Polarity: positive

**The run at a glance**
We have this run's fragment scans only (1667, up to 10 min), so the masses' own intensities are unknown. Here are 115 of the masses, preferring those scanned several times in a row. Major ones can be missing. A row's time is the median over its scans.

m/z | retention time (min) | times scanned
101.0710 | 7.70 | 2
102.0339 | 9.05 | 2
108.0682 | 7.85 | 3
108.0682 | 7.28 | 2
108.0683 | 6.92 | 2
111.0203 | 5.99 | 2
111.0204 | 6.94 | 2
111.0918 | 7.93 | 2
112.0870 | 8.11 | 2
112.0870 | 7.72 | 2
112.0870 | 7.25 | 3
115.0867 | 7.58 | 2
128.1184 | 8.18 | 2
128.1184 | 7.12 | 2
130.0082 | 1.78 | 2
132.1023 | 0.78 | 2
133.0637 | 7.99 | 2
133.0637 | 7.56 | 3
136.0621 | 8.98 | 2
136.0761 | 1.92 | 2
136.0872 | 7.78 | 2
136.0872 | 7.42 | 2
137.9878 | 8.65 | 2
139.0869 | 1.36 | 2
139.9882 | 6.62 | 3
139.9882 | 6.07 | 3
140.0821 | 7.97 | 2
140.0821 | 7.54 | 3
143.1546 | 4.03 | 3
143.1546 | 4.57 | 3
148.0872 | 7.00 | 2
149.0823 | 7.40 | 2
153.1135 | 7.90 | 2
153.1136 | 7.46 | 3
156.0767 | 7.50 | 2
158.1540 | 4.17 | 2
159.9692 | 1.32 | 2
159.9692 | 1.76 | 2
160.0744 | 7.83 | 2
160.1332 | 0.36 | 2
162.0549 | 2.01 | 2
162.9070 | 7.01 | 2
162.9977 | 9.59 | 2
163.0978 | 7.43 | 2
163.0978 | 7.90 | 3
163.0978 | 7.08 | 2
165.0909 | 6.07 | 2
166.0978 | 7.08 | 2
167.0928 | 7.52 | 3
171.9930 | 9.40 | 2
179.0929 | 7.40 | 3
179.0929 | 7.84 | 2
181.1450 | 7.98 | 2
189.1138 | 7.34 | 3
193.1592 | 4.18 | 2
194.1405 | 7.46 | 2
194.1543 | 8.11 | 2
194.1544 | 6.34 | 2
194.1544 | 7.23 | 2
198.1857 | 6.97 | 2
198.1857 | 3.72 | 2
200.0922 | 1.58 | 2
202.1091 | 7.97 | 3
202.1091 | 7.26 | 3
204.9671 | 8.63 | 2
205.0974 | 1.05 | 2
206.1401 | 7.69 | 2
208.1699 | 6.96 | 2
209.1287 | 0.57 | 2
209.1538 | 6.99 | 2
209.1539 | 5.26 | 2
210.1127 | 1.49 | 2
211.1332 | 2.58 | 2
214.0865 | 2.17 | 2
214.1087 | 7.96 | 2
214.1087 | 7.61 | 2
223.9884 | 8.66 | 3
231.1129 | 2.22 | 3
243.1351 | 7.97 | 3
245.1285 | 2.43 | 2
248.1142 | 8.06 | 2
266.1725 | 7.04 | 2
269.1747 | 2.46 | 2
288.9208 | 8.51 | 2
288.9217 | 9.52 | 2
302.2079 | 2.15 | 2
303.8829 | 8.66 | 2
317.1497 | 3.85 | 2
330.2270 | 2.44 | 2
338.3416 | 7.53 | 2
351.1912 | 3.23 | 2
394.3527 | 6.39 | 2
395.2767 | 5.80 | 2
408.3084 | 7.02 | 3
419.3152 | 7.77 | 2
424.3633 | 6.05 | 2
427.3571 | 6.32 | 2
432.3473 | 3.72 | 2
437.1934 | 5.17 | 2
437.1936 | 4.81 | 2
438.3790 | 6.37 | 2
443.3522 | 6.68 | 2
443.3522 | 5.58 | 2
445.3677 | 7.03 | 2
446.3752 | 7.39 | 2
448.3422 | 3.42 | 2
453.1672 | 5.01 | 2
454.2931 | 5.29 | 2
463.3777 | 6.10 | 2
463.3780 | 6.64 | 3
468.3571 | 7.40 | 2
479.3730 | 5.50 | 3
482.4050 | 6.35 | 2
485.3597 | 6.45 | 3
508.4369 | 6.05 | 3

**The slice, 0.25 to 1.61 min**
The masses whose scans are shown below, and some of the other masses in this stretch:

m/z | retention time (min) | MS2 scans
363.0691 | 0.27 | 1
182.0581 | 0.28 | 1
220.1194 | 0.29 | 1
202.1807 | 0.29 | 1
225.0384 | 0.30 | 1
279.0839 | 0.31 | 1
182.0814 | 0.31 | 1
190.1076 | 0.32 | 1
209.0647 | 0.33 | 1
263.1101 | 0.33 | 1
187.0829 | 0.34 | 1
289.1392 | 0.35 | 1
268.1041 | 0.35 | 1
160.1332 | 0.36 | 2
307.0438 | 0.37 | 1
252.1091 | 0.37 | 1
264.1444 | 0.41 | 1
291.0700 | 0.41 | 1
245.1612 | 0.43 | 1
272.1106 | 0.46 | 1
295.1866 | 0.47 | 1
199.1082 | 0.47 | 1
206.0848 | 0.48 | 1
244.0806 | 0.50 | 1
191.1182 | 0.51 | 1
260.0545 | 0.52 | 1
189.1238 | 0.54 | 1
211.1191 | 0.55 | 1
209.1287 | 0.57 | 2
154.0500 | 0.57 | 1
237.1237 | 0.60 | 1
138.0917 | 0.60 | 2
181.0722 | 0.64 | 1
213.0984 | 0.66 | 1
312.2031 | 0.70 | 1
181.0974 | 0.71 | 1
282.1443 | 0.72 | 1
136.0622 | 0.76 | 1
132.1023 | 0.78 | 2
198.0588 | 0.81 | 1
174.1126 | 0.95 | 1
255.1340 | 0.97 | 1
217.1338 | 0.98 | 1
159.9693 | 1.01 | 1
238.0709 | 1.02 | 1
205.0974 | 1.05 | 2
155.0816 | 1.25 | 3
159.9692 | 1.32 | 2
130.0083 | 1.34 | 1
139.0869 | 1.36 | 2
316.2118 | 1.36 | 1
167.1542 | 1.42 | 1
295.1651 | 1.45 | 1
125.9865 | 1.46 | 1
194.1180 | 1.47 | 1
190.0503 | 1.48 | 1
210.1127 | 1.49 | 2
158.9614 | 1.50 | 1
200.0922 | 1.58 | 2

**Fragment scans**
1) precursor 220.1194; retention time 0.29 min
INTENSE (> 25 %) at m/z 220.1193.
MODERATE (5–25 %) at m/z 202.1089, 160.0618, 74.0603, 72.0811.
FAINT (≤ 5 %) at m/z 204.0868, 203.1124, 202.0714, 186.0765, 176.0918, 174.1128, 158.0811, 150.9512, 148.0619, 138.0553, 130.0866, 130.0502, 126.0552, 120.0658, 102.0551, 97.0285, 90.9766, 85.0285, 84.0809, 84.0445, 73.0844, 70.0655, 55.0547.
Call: Tentatively Zeatin, CC(=CCNc1nc[nH]c2ncnc1-2)CO (C10H13N5O, [M+H]+).
Peak assignments: 55.0547 C4H7+ (C6H7N5O lost); 70.0655 C4H8N+ (C6H6N4O lost); 72.0811 C4H10N+ (C6H4N4O lost); 74.0603 C3H8NO+ (C7H6N4 lost); 84.0445 C4H6NO+ (C6H8N4 lost); 84.0809 C5H10N+ (C5H4N4O lost); 148.0619 C6H6N5+ (C4H8O lost); 160.0618 C7H6N5+ (C3H8O lost); 202.1089 C10H12N5+ (H2O lost); 220.1193 C10H14N5O+ precursor
Chance of each structure for C10H13N5O [M+H]+: Zeatin, CC(=CCNc1nc[nH]c2ncnc1-2)CO 0.64; 1-(7H-purin-6-yl)piperidin-4-ol, OC1CCN(c2ncnc3nc[nH]c23)CC1 0.03; none of these 0.33

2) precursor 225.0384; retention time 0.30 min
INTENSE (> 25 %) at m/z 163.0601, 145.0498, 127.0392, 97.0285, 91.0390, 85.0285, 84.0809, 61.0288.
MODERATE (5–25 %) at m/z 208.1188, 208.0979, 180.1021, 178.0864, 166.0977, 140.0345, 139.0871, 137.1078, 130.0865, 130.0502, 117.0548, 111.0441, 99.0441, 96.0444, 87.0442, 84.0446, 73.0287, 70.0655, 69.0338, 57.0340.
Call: Low-mass fragments fit 163.0601 C6H11O5+, 145.0498 C6H9O4+, 127.0392 C6H7O3+, 117.0548 C5H9O3+, 111.0441 C6H7O2+, 99.0441 C5H7O2+, 97.0285 C5H5O2+, 91.0390 C3H7O3+, 87.0442 C4H7O2+, 85.0285 C4H5O2+, 73.0287 C3H5O2+, 69.0338 C4H5O+, 61.0288 C2H5O2+, 57.0340 C3H5O+.

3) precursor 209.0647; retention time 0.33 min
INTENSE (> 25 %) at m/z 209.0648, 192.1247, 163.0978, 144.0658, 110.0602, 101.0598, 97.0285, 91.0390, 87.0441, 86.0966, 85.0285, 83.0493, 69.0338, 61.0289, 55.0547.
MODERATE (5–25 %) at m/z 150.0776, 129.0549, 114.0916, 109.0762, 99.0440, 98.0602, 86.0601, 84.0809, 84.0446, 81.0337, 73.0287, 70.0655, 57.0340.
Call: Low-mass fragments fit 144.0658 C6H10NO3+, 129.0549 C6H9O3+, 101.0598 C5H9O2+, 99.0440 C5H7O2+, 97.0285 C5H5O2+, 91.0390 C3H7O3+, 87.0441 C4H7O2+, 86.0601 C4H8NO+, 85.0285 C4H5O2+, 84.0446 C4H6NO+, 83.0493 C5H7O+, 81.0337 C5H5O+, 73.0287 C3H5O2+, 69.0338 C4H5O+, 61.0289 C2H5O2+, 57.0340 C3H5O+, 55.0547 C4H7+.

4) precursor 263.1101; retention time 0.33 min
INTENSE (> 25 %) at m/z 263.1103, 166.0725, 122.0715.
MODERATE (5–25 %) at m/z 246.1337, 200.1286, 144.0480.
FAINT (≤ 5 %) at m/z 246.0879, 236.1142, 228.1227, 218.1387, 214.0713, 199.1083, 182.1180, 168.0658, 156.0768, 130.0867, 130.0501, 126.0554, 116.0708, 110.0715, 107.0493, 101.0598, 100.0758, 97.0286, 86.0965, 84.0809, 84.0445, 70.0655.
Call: Low-mass fragments fit 156.0768 C6H10N3O2+, 130.0867 C6H12NO2+, 130.0501 C5H8NO3+, 126.0554 C6H8NO2+, 122.0715 C6H8N3+, 116.0708 C5H10NO2+, 110.0715 C5H8N3+, 107.0493 C7H7O+, 97.0286 C5H5O2+, 86.0965 C5H12N+, 84.0809 C5H10N+, 70.0655 C4H8N+.

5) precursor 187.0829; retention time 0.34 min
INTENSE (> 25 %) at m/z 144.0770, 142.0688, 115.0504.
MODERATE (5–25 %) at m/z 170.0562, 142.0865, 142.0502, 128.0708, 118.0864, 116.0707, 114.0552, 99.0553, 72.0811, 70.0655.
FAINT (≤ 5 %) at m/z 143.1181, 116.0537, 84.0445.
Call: C6H11N4O3+; most likely C6H10N4O3 as [M+H]+. No structure assigned.
Peak assignments: 70.0655 C4H8N+ (C2H3N3O3 lost); 72.0811 C4H10N+ (C2HN3O3 lost); 84.0445 C4H6NO+ (C2H5N3O2 lost); 99.0553 C4H7N2O+ (C2H4N2O2 lost); 114.0552 C5H8NO2+ (CH3N3O lost); 115.0504 C4H7N2O2+ (C2H4N2O lost); 116.0707 C5H10NO2+ (CHN3O lost); 144.0770 C5H10N3O2+ (HNCO lost); 170.0562 C6H8N3O3+ (NH3 lost)

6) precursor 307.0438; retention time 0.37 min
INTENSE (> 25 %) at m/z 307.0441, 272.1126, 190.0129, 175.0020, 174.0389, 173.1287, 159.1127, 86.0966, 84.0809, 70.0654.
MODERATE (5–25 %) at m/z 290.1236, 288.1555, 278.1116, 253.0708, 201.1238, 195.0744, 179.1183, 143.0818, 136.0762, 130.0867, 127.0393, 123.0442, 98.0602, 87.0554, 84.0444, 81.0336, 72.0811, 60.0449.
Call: Precursor loses C5H8O4 to 175.0020. Low-mass fragments fit 143.0818 C6H11N2O2+, 130.0867 C6H12NO2+, 127.0393 C6H7O3+, 123.0442 C7H7O2+, 98.0602 C5H8NO+, 87.0554 C3H7N2O+, 86.0966 C5H12N+, 84.0809 C5H10N+, 84.0444 C4H6NO+, 81.0336 C5H5O+, 72.0811 C4H10N+, 70.0654 C4H8N+, 60.0449 C2H6NO+.

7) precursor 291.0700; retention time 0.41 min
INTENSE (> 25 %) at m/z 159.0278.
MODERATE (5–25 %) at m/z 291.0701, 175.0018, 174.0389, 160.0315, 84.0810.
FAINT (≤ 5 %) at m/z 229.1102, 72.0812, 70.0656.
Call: [M+Na]+ of C10H12N4O5, probably Inosine, O=c1nc[nH]c2c1ncn2C1OC(CO)C(O)C1O.
Peak assignments: 70.0656 C4H8N+; 72.0812 C4H10N+; 84.0810 C5H10N+; 159.0278 C5H4N4NaO+ (C5H8O4 lost); 174.0389 C4H6N4O4+•; 291.0701 C10H12N4NaO5+ precursor
Chance of each structure for C10H12N4O5 [M+Na]+: Inosine, O=c1nc[nH]c2c1ncn2C1OC(CO)C(O)C1O 0.79; none of these 0.21

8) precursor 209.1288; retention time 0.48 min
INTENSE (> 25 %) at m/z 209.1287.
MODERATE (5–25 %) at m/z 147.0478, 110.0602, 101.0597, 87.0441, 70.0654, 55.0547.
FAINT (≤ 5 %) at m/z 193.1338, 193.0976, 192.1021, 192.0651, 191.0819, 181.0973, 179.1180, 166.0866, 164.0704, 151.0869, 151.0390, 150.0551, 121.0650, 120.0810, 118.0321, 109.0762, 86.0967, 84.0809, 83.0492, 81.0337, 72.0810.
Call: Ion formula probably C11H17N2O2+. A better scan would help confirm this.
Peak assignments: 55.0547 C4H7+ (C7H10N2O2 lost); 70.0654 C4H8N+ (C7H9NO2 lost); 72.0810 C4H10N+ (C7H7NO2 lost); 81.0337 C5H5O+ (C6H12N2O lost); 83.0492 C5H7O+ (C6H10N2O lost); 84.0809 C5H10N+ (C6H7NO2 lost); 86.0967 C5H12N+ (C6H5NO2 lost); 87.0441 C4H7O2+ (C7H10N2 lost); 101.0597 C5H9O2+ (C6H8N2 lost); 109.0762 C6H9N2+ (C5H8O2 lost); 110.0602 C6H8NO+ (C5H9NO lost); 120.0810 C8H10N+ (C3H7NO2 lost); 121.0650 C8H9O+ (C3H8N2O lost); 150.0551 C8H8NO2+ (C3H9N lost); 151.0869 C8H11N2O+ (C3H6O lost); 164.0704 C9H10NO2+ (C2H7N lost); 166.0866 C9H12NO2+ (C2H5N lost); 179.1180 C10H15N2O+ (CH2O lost); 181.0973 C9H13N2O2+ (C2H4 lost); 192.1021 C11H14NO2+ (NH3 lost); 193.0976 C10H13N2O2+ (CH4 lost); 209.1287 C11H17N2O2+ precursor

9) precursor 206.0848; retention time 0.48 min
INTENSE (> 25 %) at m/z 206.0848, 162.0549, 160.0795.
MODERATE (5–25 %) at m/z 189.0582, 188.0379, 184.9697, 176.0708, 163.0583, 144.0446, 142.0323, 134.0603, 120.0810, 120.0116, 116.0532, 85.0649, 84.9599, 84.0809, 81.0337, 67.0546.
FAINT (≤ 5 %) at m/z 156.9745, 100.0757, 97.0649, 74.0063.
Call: Ion formula probably C8H16NO3S+.

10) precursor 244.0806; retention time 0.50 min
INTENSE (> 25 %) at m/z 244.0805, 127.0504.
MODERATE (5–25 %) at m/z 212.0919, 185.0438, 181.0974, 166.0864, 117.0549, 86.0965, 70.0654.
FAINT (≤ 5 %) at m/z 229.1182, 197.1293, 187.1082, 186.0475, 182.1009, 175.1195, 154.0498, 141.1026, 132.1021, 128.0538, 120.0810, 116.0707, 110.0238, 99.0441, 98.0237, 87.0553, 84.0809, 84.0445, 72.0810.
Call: Low-mass fragments fit 166.0864 C9H12NO2+, 154.0498 C7H8NO3+, 132.1021 C6H14NO2+, 127.0504 C5H7N2O2+, 120.0810 C8H10N+, 117.0549 C5H9O3+, 116.0707 C5H10NO2+, 110.0238 C5H4NO2+, 99.0441 C5H7O2+, 98.0237 C4H4NO2+, 87.0553 C3H7N2O+, 86.0965 C5H12N+, 84.0809 C5H10N+, 84.0445 C4H6NO+, 72.0810 C4H10N+, 70.0654 C4H8N+.

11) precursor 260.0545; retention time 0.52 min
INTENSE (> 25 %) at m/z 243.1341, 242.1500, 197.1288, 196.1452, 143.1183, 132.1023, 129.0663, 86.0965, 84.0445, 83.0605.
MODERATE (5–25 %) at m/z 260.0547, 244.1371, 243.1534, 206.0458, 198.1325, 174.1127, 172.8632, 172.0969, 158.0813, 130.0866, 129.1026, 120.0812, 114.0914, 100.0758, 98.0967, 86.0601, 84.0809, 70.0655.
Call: Low-mass fragments fit 129.0663 C5H9N2O2+, 120.0812 C8H10N+, 100.0758 C5H10NO+, 86.0601 C4H8NO+, 84.0445 C4H6NO+, 83.0605 C4H7N2+, 70.0655 C4H8N+.

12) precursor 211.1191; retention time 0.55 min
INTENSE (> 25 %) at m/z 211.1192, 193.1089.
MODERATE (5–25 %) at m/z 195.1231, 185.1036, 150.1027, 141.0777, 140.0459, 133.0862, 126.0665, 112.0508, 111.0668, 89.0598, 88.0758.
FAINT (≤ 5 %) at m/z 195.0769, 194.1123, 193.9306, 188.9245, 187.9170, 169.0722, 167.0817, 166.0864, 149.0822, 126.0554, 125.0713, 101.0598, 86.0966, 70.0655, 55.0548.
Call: C9H15N4O2+; most likely C9H14N4O2 as [M+H]+. No structure assigned. A better scan would help confirm this.
Peak assignments: 55.0548 C4H7+ (C5H8N4O2 lost); 70.0655 C4H8N+ (C5H7N3O2 lost); 86.0966 C5H12N+ (C4H3N3O2 lost); 88.0758 C4H10NO+ (C5H5N3O lost); 101.0598 C5H9O2+ (C4H6N4 lost); 111.0668 C4H7N4+ (C5H8O2 lost); 112.0508 C4H6N3O+ (C5H9NO lost); 125.0713 C6H9N2O+ (C3H6N2O lost); 126.0554 C6H8NO2+ (C3H7N3 lost); 126.0665 C5H8N3O+ (C4H7NO lost); 140.0459 C5H6N3O2+ (C4H9N lost); 141.0777 C5H9N4O+ (C4H6O lost); 149.0822 C7H9N4+ (C2H6O2 lost); 150.1027 C8H12N3+ (CH3NO2 lost); 167.0817 C8H11N2O2+ (CH4N2 lost); 169.0722 C6H9N4O2+ (C3H6 lost); 185.1036 C7H13N4O2+ (C2H2 lost); 193.1089 C9H13N4O+ (H2O lost); 211.1192 C9H15N4O2+ precursor

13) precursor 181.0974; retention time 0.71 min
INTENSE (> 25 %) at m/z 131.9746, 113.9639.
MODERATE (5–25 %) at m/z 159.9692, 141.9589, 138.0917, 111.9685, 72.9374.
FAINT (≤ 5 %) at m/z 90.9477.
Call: Composition C9H13N2O2+; not identified further. Much of the strong signal is not assigned to this ion.

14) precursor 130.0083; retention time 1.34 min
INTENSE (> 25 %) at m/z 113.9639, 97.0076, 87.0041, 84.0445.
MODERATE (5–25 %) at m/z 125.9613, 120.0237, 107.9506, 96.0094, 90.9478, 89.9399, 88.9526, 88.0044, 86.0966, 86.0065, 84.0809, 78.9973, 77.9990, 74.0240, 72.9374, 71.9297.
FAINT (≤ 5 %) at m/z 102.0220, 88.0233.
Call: Unknown.

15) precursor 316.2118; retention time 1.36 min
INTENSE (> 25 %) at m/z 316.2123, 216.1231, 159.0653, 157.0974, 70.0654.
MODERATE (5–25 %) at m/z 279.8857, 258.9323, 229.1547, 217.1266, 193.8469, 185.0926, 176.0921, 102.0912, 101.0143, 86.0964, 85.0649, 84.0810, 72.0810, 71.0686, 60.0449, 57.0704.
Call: C16H30NO5+; most likely C16H29NO5 as [M+H]+. No structure assigned.
Peak assignments: 57.0704 C4H9+; 60.0449 C2H6NO+; 70.0654 C4H8N+; 72.0810 C4H10N+; 84.0810 C5H10N+; 85.0649 C5H9O+; 86.0964 C5H12N+; 102.0912 C5H12NO+; 159.0653 C7H11O4+ (C9H19NO lost); 176.0921 C7H14NO4+ (C9H16O lost); 216.1231 C10H18NO4+ (C6H12O lost); 316.2123 C16H30NO5+ precursor
Chance of each structure for C16H29NO5 [M+H]+: COC(=O)CCC(=O)OCCN1C(C)(C)CC(O)CC1(C)C 0.38; C=C(CC(=O)OC)OOCCN1C(C)(C)CC(O)CC1(C)C 0.13; CC1(C)CC(O)CC(C)(C)N1CCOC(=O)CCCC(=O)O (in silico) 0.04; none of these 0.45

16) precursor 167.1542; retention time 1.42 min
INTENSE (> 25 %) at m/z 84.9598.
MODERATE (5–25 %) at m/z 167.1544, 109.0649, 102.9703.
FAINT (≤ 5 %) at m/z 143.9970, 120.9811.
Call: Ion formula probably C10H19N2+. This spectrum alone may not be enough to confirm it. Much of the strong signal is not assigned to this ion.

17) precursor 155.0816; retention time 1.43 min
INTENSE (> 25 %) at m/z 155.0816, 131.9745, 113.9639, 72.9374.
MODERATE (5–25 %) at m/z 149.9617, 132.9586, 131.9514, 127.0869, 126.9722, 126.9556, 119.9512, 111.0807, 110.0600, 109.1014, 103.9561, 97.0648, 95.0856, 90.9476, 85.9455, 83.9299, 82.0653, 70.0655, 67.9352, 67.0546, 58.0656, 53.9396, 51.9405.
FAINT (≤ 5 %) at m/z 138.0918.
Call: C7H11N2O2+; most likely C7H10N2O2 as [M+H]+. No structure assigned. Much of the strong signal is not assigned to this ion.

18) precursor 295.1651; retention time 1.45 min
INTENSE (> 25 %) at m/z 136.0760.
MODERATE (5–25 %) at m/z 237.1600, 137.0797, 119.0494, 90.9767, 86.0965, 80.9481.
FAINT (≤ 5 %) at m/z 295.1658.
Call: Likely H-Tyr-Ile-OH, CCC(C)C(NC(=O)C(N)Cc1ccc(O)cc1)C(=O)O or a close isomer (C15H22N2O4, [M+H]+).
Peak assignments: 86.0965 C5H12N+; 119.0494 C8H7O+ (C7H16N2O3 lost); 136.0760 C8H10NO+ (C7H13NO3 lost); 237.1600 C13H21N2O2+ (C2H2O2 lost); 295.1658 C15H23N2O4+ precursor

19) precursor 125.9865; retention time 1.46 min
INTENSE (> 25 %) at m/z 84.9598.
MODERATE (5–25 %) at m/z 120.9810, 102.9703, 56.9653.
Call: Probably not a sample metabolite as such: calcium adduct ion, CaC3H4NO2+.

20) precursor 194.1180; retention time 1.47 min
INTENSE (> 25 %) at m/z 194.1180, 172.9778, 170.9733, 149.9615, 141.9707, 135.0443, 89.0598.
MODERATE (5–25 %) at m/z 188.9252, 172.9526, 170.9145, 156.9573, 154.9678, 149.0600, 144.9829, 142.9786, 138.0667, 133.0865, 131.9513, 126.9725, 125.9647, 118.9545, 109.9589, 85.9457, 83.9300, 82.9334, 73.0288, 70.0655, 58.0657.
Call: Composition C11H16NO2+; not identified further. A better scan would help confirm this.

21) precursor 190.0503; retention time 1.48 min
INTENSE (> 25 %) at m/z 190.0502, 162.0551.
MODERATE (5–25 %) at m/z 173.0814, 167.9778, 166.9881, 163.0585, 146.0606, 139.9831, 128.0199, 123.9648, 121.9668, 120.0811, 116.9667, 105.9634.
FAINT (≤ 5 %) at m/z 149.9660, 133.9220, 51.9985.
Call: [M+H]+ of C10H7NO3, probably Kynurenic acid, O=C(O)c1cc(=O)c2ccccc2[nH]1. A better scan would help confirm this.
Peak assignments: 146.0606 C9H8NO+ (CO2 lost); 162.0551 C9H8NO2+ (CO lost); 190.0502 C10H8NO3+ precursor
Chance of each structure for C10H7NO3 [M+H]+: Kynurenic acid, O=C(O)c1cc(=O)c2ccccc2[nH]1 0.76; none of these 0.24

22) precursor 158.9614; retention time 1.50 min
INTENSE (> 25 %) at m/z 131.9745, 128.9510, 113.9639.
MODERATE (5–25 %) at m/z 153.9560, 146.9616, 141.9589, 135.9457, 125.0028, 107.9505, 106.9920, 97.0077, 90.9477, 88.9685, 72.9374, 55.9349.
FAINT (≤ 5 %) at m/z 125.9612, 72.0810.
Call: Reads as salt cluster ion.

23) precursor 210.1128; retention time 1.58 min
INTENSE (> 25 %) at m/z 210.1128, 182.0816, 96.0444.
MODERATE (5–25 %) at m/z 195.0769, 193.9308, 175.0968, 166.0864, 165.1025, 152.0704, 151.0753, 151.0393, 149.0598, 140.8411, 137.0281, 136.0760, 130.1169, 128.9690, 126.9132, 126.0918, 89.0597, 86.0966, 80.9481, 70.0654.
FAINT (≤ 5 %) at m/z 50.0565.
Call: Ion formula probably C11H16NO3+. A better scan would help confirm this.
Peak assignments: 70.0654 C4H8N+ (C7H8O3 lost); 86.0966 C5H12N+ (C6H4O3 lost); 96.0444 C5H6NO+ (C6H10O2 lost); 126.0918 C7H12NO+ (C4H4O2 lost); 136.0760 C8H10NO+ (C3H6O2 lost); 149.0598 C9H9O2+ (C2H7NO lost); 151.0393 C8H7O3+ (C3H9N lost); 151.0753 C9H11O2+ (C2H5NO lost); 152.0704 C8H10NO2+ (C3H6O lost); 166.0864 C9H12NO2+ (C2H4O lost); 182.0816 C9H12NO3+ (C2H4 lost); 210.1128 C11H16NO3+ precursor

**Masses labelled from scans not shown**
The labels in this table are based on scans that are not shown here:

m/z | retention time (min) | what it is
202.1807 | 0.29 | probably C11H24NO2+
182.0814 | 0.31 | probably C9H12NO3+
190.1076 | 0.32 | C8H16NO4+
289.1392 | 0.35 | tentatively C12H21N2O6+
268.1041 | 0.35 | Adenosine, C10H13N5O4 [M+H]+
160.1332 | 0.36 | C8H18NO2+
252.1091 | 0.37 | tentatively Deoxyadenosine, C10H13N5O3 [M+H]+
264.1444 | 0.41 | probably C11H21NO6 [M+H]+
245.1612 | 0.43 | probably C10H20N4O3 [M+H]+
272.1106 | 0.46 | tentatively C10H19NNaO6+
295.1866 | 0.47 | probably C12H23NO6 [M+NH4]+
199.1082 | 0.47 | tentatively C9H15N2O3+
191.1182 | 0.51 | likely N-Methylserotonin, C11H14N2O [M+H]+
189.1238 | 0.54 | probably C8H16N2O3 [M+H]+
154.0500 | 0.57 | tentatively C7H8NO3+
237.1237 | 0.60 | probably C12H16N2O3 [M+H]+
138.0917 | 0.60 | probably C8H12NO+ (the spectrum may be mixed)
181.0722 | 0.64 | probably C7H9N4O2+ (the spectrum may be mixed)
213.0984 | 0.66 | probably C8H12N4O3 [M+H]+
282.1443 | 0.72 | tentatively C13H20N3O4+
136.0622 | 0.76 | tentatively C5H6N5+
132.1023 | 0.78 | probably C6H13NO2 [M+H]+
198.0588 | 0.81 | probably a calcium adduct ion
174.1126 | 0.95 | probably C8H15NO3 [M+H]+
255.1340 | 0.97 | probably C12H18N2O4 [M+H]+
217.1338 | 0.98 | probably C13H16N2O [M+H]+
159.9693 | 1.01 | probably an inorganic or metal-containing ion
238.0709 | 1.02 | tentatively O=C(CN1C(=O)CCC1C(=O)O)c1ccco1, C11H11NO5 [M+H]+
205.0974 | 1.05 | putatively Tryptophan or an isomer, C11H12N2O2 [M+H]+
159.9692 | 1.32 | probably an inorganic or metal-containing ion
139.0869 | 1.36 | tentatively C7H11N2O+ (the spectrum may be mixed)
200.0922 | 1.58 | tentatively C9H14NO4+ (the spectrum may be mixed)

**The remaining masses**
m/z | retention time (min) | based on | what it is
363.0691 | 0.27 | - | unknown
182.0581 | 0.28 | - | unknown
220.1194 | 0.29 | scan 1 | tentatively Zeatin, C10H13N5O [M+H]+
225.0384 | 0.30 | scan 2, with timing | probably [M+K]+ of the molecule that gives 187.0829 (C6H10N4O3)
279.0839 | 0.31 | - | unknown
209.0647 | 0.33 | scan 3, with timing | probably [M+Na]+ of the molecule that gives 187.0829 (C6H10N4O3)
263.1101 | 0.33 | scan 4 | unknown
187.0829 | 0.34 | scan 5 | probably C6H10N4O3 [M+H]+
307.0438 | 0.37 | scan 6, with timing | probably [M+K]+ of the molecule that gives 291.0700 (likely Inosine)
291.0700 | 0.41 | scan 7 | likely Inosine, C10H12N4O5 [M+Na]+
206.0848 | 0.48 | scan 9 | tentatively C8H16NO3S+
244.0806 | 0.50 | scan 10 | unknown
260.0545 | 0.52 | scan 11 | unknown
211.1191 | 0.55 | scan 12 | probably C9H14N4O2 [M+H]+
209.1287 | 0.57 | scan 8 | tentatively C11H17N2O2+
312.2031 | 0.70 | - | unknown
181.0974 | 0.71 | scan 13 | probably C9H13N2O2+ (the spectrum may be mixed)
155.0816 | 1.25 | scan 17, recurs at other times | probably C7H10N2O2 [M+H]+ (the spectrum may be mixed) (perhaps background, or a peak's tail)
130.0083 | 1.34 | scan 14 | unknown
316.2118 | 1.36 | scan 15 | probably C16H29NO5 [M+H]+
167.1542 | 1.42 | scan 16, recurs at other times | tentatively C10H19N2+ (the spectrum may be mixed) (perhaps background, or a peak's tail)
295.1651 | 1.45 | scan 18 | likely H-Tyr-Ile-OH or an isomer, C15H22N2O4 [M+H]+
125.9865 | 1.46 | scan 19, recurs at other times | probably a calcium adduct ion (perhaps background, or a peak's tail)
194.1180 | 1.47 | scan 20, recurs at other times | probably C11H16NO2+ (perhaps background, or a peak's tail)
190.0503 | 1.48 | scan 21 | likely Kynurenic acid, C10H7NO3 [M+H]+
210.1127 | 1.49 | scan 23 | tentatively C11H16NO3+
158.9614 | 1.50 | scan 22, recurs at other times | probably a salt cluster ion (perhaps background, or a peak's tail)

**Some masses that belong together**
- At 0.34 min, 3 masses probably come from one molecule, C6H10N4O3: 187.0829 [M+H]+, 209.0647 [M+Na]+ and 225.0384 [M+K]+.
- At 0.41 min, 2 masses probably come from one molecule, likely Inosine (C10H12N4O5): 291.0700 [M+Na]+ and 307.0438 [M+K]+.